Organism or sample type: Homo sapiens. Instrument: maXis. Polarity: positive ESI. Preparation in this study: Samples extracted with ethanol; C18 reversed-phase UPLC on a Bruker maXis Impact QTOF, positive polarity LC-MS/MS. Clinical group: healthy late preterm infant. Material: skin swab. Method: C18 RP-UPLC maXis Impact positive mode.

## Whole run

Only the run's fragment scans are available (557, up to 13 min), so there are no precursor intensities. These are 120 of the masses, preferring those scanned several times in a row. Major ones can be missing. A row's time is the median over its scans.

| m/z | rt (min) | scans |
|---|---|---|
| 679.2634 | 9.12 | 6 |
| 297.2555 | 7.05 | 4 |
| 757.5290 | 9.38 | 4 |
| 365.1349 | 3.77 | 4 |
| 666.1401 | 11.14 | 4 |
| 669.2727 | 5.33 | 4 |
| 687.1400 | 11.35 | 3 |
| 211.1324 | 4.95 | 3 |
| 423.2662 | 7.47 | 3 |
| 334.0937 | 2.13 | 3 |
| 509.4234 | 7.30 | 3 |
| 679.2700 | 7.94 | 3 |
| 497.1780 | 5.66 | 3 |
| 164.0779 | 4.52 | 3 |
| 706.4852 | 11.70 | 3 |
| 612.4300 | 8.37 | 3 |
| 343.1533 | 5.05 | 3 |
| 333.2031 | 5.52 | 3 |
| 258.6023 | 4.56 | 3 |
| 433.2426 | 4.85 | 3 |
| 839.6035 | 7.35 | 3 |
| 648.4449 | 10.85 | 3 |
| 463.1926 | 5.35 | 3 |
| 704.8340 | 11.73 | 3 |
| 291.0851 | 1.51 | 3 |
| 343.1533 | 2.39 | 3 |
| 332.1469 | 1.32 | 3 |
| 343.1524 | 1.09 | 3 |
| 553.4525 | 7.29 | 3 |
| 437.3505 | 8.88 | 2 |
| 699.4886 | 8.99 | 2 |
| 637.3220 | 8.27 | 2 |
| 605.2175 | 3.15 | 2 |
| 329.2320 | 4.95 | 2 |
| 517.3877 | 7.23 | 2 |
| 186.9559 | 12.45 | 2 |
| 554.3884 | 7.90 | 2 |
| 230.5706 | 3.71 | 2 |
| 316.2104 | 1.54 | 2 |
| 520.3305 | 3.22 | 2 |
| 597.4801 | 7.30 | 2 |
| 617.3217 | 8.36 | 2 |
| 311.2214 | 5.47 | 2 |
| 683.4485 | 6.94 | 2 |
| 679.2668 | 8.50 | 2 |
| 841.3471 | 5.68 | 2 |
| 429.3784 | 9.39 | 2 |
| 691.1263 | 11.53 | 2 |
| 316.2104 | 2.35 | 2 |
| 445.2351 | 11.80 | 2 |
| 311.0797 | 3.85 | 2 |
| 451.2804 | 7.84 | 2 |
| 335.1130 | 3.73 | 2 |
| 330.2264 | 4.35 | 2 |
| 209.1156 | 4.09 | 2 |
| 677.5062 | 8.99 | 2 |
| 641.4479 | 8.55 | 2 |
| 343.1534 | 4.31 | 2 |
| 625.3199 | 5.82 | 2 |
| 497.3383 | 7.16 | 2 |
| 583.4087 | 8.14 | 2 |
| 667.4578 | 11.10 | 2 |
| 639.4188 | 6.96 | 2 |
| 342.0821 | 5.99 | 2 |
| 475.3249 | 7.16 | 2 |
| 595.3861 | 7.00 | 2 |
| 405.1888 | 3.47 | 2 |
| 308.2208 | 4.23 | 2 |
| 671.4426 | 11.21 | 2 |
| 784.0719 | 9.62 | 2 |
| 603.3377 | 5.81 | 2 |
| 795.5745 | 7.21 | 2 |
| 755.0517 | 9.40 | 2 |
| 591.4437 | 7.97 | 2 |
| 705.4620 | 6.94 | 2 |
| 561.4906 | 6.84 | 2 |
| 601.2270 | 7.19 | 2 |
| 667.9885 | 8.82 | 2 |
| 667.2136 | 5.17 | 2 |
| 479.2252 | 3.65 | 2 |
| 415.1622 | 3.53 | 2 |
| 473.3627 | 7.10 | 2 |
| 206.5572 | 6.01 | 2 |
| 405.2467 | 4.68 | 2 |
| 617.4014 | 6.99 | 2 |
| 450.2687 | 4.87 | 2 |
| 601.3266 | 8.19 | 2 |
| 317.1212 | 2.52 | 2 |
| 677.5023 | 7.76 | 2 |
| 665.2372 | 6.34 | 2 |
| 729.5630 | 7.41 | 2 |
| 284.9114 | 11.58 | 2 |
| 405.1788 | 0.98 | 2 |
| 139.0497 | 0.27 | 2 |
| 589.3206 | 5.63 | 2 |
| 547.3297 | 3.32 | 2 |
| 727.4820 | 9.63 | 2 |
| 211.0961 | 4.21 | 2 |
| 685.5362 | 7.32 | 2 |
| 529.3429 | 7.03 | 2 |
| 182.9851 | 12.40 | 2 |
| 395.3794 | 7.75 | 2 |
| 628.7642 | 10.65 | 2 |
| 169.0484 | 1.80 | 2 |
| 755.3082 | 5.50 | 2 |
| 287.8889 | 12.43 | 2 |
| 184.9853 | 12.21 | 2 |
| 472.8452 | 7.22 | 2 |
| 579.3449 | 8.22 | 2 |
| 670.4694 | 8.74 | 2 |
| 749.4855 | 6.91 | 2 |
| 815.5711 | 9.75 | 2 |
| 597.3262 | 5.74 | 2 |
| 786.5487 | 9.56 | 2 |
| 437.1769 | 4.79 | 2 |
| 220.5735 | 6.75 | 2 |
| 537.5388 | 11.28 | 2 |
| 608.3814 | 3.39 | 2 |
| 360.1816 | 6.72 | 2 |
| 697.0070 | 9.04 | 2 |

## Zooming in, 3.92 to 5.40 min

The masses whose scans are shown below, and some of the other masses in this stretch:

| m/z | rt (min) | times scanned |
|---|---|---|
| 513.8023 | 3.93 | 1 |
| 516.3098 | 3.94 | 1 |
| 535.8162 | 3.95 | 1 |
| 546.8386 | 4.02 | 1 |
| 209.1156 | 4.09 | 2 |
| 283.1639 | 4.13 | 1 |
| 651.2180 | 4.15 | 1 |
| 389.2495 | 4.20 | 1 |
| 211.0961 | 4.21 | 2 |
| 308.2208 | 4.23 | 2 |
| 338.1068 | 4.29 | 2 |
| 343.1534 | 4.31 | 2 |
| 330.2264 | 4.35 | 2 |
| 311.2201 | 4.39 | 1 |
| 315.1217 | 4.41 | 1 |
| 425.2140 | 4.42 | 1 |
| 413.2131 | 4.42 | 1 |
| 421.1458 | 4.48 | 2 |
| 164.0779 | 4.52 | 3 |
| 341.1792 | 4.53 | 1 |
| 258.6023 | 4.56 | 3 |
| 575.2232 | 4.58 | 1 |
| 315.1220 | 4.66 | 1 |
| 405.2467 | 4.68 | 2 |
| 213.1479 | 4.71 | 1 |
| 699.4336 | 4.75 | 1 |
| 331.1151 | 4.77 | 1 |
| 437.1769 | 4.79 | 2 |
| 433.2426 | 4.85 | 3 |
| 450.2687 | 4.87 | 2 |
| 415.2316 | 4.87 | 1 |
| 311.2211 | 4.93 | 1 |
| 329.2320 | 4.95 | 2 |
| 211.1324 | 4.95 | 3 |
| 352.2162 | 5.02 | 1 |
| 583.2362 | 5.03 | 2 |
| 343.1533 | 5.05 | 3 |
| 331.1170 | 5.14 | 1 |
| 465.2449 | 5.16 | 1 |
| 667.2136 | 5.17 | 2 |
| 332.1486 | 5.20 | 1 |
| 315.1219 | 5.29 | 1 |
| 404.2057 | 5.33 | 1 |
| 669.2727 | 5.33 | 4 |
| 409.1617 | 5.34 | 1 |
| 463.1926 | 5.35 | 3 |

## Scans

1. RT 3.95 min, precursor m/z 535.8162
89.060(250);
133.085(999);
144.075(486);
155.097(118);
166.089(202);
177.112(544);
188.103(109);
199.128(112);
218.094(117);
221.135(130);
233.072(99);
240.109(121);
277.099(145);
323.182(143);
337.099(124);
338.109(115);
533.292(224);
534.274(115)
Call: Small ions: 144.075 C5H10N3O2+, 89.060 C4H9O2+.

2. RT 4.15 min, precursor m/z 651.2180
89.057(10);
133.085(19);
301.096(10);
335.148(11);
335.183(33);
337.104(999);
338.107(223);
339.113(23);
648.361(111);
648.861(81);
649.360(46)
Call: Tentative composition C36H36NaO10+.

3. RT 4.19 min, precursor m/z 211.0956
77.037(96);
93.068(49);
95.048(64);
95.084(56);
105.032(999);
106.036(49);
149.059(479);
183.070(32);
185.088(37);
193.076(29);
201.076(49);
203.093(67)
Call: [M+H]+ of C11H14O4, probably 2-(2-Hydroxyethoxy)ethyl benzoate, O=C(OCCOCCO)c1ccccc1. Likely class: Benzene and substituted derivatives.
Assigned peaks:
77.037 C6H5+ phenyl
95.048 C6H7O+
95.084 C7H11+
105.032 C7H5O+ benzoyl
149.059 C9H9O2+ loss of C2H6O2
Possible structures for C11H14O4 [M+H]+ (probability):
2-(2-Hydroxyethoxy)ethyl benzoate, O=C(OCCOCCO)c1ccccc1 (0.73)
none of these (0.27)

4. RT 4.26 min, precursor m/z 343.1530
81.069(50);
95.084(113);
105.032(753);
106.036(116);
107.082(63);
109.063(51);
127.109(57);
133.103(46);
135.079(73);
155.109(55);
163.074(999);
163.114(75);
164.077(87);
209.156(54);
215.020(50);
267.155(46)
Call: [M+H]+ of C20H22O5; best candidate, uncertain: Di(propylene glycol) dibenzoate, CC(COCC(C)OC(=O)c1ccccc1)OC(=O)c1ccccc1. Likely class: Benzene and substituted derivatives.
Assigned peaks:
81.069 C6H9+
95.084 C7H11+
105.032 C7H5O+
109.063 C7H9O+
133.103 C10H13+
155.109 C9H15O2+
163.074 C10H11O2+
163.114 C11H15O+
Possible structures for C20H22O5 [M+H]+ (probability):
Di(propylene glycol) dibenzoate, CC(COCC(C)OC(=O)c1ccccc1)OC(=O)c1ccccc1 (0.59)
2-(2-benzoyloxypropoxy)propyl benzoate, CC(COC(=O)c1ccccc1)OCC(C)OC(=O)c1ccccc1 (0.11)
3-(3-benzoyloxypropoxy)propyl benzoate, O=C(OCCCOCCCOC(=O)c1ccccc1)c1ccccc1 (0.10)
2-(1-benzoyloxypropan-2-yloxy)propyl benzoate, CC(COC(=O)c1ccccc1)OC(C)COC(=O)c1ccccc1 (0.09)
none of these (0.11)

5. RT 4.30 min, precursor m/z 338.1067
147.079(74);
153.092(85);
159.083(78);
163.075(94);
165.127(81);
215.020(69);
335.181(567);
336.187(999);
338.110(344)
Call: Tentative composition C18H18NaO5+. What was isolated is the M+1 isotope of that ion.

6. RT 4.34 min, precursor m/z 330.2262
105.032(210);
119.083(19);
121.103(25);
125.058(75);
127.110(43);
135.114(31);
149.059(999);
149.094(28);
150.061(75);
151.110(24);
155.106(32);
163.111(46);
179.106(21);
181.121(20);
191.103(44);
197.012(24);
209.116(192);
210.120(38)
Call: C17H32NO5+; most likely C17H28O5 as [M+NH4]+. No structure assigned. This scan alone may not settle the call.
Assigned peaks:
105.032 C7H5O+
125.058 C7H9O2+
127.110 C8H15O+
149.059 C9H9O2+
163.111 C11H15O+

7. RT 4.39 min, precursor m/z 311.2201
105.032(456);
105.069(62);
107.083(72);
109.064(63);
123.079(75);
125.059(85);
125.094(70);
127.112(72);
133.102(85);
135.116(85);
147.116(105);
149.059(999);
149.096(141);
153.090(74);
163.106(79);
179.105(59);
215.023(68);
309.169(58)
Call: C18H31O4+; most likely C18H30O4 as [M+H]+. No structure assigned.
Assigned peaks:
105.032 C7H5O+
105.069 C8H9+
109.064 C7H9O+
123.079 C8H11O+
125.059 C7H9O2+
127.112 C8H15O+
133.102 C10H13+
135.116 C10H15+
147.116 C11H15+
149.059 C9H9O2+
149.096 C10H13O+
153.090 C9H13O2+
179.105 C11H15O2+

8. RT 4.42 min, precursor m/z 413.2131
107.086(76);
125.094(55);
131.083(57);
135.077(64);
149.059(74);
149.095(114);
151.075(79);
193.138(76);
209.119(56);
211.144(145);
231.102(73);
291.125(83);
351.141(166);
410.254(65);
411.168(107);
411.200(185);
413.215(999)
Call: Tentative composition C20H33N2O5S+. This scan alone may not settle the call.
Assigned peaks:
107.086 C8H11+
131.083 C5H11N2O2+
135.077 C4H11N2O3+
149.059 C9H9O2+
149.095 C10H13O+
151.075 C9H11O2+
193.138 C8H21N2OS+
211.144 C11H19N2O2+
231.102 C14H15O3+
351.141 C17H23N2O4S+
413.215 C20H33N2O5S+ precursor

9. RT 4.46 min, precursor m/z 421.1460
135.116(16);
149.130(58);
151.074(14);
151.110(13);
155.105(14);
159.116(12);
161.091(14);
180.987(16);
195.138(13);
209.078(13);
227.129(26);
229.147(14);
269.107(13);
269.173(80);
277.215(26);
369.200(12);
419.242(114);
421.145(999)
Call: Tentative composition C19H26NaO9+. This scan alone may not settle the call.

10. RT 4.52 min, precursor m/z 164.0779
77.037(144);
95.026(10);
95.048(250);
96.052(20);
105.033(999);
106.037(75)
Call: Composition C10H11O2+; not identified further. What was isolated is the M+1 isotope of that ion.

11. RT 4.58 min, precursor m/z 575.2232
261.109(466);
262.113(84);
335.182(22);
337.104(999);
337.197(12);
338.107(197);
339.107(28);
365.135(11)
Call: Tentative composition C31H36NaO9+.
Assigned peaks:
261.109 C13H18NaO4+

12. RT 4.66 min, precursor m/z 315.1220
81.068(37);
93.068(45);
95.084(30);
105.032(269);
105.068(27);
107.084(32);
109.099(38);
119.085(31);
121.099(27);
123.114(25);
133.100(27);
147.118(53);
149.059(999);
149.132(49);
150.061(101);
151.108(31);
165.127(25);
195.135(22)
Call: [M+H]+ of C18H18O5; probably Diethylene glycol dibenzoate, O=C(OCCOCCOC(=O)c1ccccc1)c1ccccc1 or a near isomer.
Assigned peaks:
93.068 C7H9+
105.032 C7H5O+
147.118 C11H15+
149.059 C9H9O2+
Possible structures for C18H18O5 [M+H]+ (probability):
Diethylene glycol dibenzoate, O=C(OCCOCCOC(=O)c1ccccc1)c1ccccc1 (0.42)
none of these (0.58)

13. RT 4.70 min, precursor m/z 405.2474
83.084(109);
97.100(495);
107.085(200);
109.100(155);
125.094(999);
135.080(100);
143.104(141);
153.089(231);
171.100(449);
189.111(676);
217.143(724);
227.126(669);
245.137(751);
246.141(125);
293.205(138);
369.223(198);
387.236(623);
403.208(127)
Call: Composition C20H37O8+; not identified further. Likely class: Fatty Acyls.
Assigned peaks:
83.084 C6H11+
97.100 C7H13+
107.085 C8H11+
109.100 C8H13+
135.080 C9H11O+
171.100 C9H15O3+
189.111 C9H17O4+
217.143 C11H21O4+
227.126 C12H19O4+
245.137 C12H21O5+
387.236 C20H35O7+ loss of H2O

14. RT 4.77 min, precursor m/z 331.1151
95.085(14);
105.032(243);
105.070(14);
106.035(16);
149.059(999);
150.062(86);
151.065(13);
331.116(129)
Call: C16H20NaO6+; most likely C16H20O6 as [M+Na]+. No structure assigned.
Possible structures for C16H20O6 [M+Na]+ (probability):
2-[2-(2-prop-2-enoyloxyethoxy)ethoxy]ethyl benzoate, C=CC(=O)OCCOCCOCCOC(=O)c1ccccc1 (0.09)
CCOC(=O)CC1(C2(c3ccccc3)OCCO2)OCCO1 (0.08)
none of these (0.83)

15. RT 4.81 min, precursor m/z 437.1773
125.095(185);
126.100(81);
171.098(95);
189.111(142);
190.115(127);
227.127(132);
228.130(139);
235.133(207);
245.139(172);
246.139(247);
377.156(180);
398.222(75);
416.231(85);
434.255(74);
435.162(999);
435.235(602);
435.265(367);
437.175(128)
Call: C20H30NaO9+; most likely C20H30O9 as [M+Na]+. No structure assigned.

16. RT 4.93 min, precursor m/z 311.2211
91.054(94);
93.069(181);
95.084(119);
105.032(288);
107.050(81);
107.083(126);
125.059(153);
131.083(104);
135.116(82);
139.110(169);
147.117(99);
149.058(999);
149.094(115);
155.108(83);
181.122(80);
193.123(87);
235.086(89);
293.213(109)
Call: Tentative composition C18H31O4+.
Assigned peaks:
91.054 C7H7+
93.069 C7H9+
95.084 C7H11+
105.032 C7H5O+
107.050 C7H7O+
125.059 C7H9O2+
135.116 C10H15+
147.117 C11H15+
149.058 C9H9O2+
155.108 C9H15O2+
181.122 C11H17O2+
193.123 C12H17O2+
293.213 C18H29O3+ loss of H2O

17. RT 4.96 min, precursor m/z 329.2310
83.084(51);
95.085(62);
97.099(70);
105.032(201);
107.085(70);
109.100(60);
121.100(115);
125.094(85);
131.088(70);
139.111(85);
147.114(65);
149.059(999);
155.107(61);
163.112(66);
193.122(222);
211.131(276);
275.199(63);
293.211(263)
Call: Tentatively the lipid FA 18:2;O3 (C18H32O5, [M+H]+).
Assigned peaks:
83.084 C6H11+
95.085 C7H11+
105.032 C7H5O+
107.085 C8H11+
109.100 C8H13+
121.100 C9H13+
125.094 C8H13O+
139.111 C9H15O+
149.059 C9H9O2+
155.107 C9H15O2+
163.112 C11H15O+
211.131 C12H19O3+
275.199 C18H27O2+ loss of 3 H2O
293.211 C18H29O3+ loss of 2 H2O

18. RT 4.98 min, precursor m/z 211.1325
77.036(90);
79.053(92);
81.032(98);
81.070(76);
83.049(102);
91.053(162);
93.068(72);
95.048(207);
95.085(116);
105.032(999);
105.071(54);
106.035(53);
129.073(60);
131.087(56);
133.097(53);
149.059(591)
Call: C12H19O3+; most likely C12H18O3 as [M+H]+. No structure assigned.
Assigned peaks:
79.053 C6H7+
81.032 C5H5O+
81.070 C6H9+
83.049 C5H7O+
91.053 C7H7+
93.068 C7H9+
95.048 C6H7O+
95.085 C7H11+
105.032 C7H5O+
105.071 C8H9+
131.087 C10H11+
149.059 C9H9O2+

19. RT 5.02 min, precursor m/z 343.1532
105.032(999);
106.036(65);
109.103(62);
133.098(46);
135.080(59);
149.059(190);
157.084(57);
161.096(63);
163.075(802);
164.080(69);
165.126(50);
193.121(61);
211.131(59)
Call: [M+H]+ of C20H22O5; best candidate, uncertain: Di(propylene glycol) dibenzoate, CC(COCC(C)OC(=O)c1ccccc1)OC(=O)c1ccccc1.
Assigned peaks:
105.032 C7H5O+
109.103 C8H13+
135.080 C9H11O+
149.059 C9H9O2+
161.096 C11H13O+
163.075 C10H11O2+
193.121 C12H17O2+
211.131 C12H19O3+
Possible structures for C20H22O5 [M+H]+ (probability):
Di(propylene glycol) dibenzoate, CC(COCC(C)OC(=O)c1ccccc1)OC(=O)c1ccccc1 (0.52)
3-(3-benzoyloxypropoxy)propyl benzoate, O=C(OCCCOCCCOC(=O)c1ccccc1)c1ccccc1 (0.14)
2-(2-benzoyloxypropoxy)propyl benzoate, CC(COC(=O)c1ccccc1)OCC(C)OC(=O)c1ccccc1 (0.14)
3-(2-benzoyloxypropoxy)propyl benzoate, CC(COCCCOC(=O)c1ccccc1)OC(=O)c1ccccc1 (0.07)
none of these (0.13)

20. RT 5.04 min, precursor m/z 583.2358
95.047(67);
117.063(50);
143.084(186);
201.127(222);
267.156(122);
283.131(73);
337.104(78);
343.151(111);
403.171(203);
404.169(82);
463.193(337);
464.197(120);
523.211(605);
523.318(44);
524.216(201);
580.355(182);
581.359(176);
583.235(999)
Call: C26H40NaO13+; most likely C26H40O13 as [M+Na]+. No structure assigned.
Assigned peaks:
95.047 C4H8NaO+
267.156 C13H24NaO4+
343.151 C18H24NaO5+
403.171 C20H28NaO7+
523.211 C24H36NaO11+ loss of C2H4O2
583.235 C26H40NaO13+ precursor

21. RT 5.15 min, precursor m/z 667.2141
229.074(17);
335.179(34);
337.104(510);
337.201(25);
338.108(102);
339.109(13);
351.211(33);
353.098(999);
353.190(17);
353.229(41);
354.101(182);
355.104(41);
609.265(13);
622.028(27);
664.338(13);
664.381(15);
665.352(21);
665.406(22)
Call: Formula candidates: C27H39O19+ 0.13; C38H35O11+ 0.08.

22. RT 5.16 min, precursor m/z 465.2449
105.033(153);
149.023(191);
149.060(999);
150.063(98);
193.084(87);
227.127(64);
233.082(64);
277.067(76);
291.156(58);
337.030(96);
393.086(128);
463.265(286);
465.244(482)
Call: Tentative composition C23H38NaO8+.
Assigned peaks:
149.023 C8H5O3+
149.060 C9H9O2+
277.067 C12H14NaO6+
291.156 C15H24NaO4+
465.244 C23H38NaO8+ precursor

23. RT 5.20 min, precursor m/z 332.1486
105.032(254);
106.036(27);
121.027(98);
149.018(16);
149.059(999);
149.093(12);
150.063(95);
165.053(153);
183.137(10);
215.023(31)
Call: [M+NH4]+ of C18H18O5, probably Diethylene glycol dibenzoate, O=C(OCCOCCOC(=O)c1ccccc1)c1ccccc1. Likely class: Benzene and substituted derivatives. This scan alone may not settle the call.
Assigned peaks:
105.032 C7H5O+ benzoyl
121.027 C7H5O2+
149.059 C9H9O2+
165.053 C9H9O3+
Possible structures for C18H18O5 [M+NH4]+ (probability):
Diethylene glycol dibenzoate, O=C(OCCOCCOC(=O)c1ccccc1)c1ccccc1 (0.85)
none of these (0.15)

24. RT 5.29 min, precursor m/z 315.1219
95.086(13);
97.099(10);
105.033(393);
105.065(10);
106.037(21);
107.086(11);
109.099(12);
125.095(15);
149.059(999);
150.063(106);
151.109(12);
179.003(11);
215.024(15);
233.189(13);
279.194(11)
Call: [M+H]+ of C18H18O5, probably Diethylene glycol dibenzoate, O=C(OCCOCCOC(=O)c1ccccc1)c1ccccc1. This scan alone may not settle the call.
Assigned peaks:
105.033 C7H5O+ benzoyl
149.059 C9H9O2+
Possible structures for C18H18O5 [M+H]+ (probability):
Diethylene glycol dibenzoate, O=C(OCCOCCOC(=O)c1ccccc1)c1ccccc1 (0.81)
none of these (0.19)

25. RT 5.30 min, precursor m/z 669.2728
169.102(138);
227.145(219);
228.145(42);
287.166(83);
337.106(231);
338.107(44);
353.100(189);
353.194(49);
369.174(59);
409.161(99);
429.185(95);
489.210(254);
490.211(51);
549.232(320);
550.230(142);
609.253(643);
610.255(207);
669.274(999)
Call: Tentative composition C30H46NaO15+. This scan alone may not settle the call.
Assigned peaks:
169.102 C13H13+
227.145 C16H19O+
287.166 C18H23O3+
369.174 C15H29O10+
409.161 C13H29O14+
429.185 C22H30NaO7+
489.210 C24H34NaO9+
609.253 C28H42NaO13+ loss of C2H4O2
669.274 C30H46NaO15+ precursor

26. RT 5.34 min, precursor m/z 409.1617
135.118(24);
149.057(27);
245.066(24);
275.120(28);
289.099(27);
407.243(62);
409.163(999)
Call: Tentative composition C22H26NaO6+. This scan alone may not settle the call.

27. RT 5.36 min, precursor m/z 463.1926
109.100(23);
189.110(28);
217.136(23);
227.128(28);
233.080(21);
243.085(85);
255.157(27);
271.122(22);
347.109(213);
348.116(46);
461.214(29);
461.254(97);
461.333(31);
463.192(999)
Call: C22H32NaO9+; most likely C22H32O9 as [M+Na]+. No structure assigned. This scan alone may not settle the call.
Assigned peaks:
189.110 C9H17O4+
347.109 C16H20NaO7+
463.192 C22H32NaO9+ precursor

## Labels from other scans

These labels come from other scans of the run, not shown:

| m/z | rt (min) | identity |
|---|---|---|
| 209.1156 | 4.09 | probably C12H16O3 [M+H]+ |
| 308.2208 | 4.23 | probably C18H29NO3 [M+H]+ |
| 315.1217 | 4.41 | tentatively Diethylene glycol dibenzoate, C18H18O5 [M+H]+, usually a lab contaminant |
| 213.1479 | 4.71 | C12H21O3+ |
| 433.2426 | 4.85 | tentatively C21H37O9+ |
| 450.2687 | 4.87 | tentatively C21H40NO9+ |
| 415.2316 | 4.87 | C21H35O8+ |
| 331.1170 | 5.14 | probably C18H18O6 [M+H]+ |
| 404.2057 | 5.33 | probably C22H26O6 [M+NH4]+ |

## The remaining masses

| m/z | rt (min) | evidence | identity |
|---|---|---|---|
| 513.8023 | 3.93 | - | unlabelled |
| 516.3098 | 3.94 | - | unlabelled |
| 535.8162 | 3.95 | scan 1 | unlabelled |
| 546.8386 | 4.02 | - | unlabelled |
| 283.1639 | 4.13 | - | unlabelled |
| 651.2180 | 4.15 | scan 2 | tentatively C36H36NaO10+ |
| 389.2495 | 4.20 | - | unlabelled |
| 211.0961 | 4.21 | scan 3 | likely 2-(2-Hydroxyethoxy)ethyl benzoate, C11H14O4 [M+H]+, usually a lab contaminant |
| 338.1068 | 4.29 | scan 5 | perhaps an isotope peak of C18H18NaO5+ |
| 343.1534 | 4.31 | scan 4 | tentatively Di(propylene glycol) dibenzoate, C20H22O5 [M+H]+, usually a lab contaminant |
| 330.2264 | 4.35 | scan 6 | probably C17H28O5 [M+NH4]+ |
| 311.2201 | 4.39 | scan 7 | probably C18H30O4 [M+H]+ |
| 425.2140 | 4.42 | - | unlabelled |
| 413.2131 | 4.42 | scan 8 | tentatively C20H33N2O5S+ |
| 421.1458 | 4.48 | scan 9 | tentatively C19H26NaO9+ |
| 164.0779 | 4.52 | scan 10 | perhaps an isotope peak of C10H11O2+ |
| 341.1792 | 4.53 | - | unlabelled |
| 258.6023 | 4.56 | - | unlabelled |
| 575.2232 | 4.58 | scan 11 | tentatively C31H36NaO9+ |
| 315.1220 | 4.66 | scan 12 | likely Diethylene glycol dibenzoate or an isomer, C18H18O5 [M+H]+, usually a lab contaminant |
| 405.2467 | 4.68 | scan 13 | C20H37O8+ |
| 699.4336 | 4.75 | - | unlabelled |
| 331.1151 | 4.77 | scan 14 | probably C16H20O6 [M+Na]+ |
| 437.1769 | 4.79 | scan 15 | probably C20H30O9 [M+Na]+ |
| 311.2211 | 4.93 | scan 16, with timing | probably [M+H-H2O]+ of the molecule that gives 329.2320 (tentatively FA 18:2;O3) |
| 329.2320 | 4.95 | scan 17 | tentatively FA 18:2;O3, C18H32O5 [M+H]+ |
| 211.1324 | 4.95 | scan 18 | probably C12H18O3 [M+H]+ |
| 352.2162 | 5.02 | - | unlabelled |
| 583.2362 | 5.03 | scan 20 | probably C26H40O13 [M+Na]+ |
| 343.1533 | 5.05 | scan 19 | tentatively Di(propylene glycol) dibenzoate, C20H22O5 [M+H]+, usually a lab contaminant |
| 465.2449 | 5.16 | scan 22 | tentatively C23H38NaO8+ |
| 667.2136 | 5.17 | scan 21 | unlabelled |
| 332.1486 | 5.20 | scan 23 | likely Diethylene glycol dibenzoate, C18H18O5 [M+NH4]+, usually a lab contaminant |
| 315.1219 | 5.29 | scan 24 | likely Diethylene glycol dibenzoate, C18H18O5 [M+H]+, usually a lab contaminant |
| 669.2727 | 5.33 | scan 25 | tentatively C30H46NaO15+ |
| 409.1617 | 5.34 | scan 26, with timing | probably [M+Na]+ of the molecule that gives 404.2057 (C22H26O6) |
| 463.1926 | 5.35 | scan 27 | probably C22H32O9 [M+Na]+ |

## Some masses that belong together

- At 4.95 min, 2 masses probably come from one molecule, tentatively FA 18:2;O3 (C18H32O5): 329.2320 [M+H]+ and 311.2211 [M+H-H2O]+.
- At 5.33 min, 2 masses probably come from one molecule, C22H26O6: 404.2057 [M+NH4]+ and 409.1617 [M+Na]+.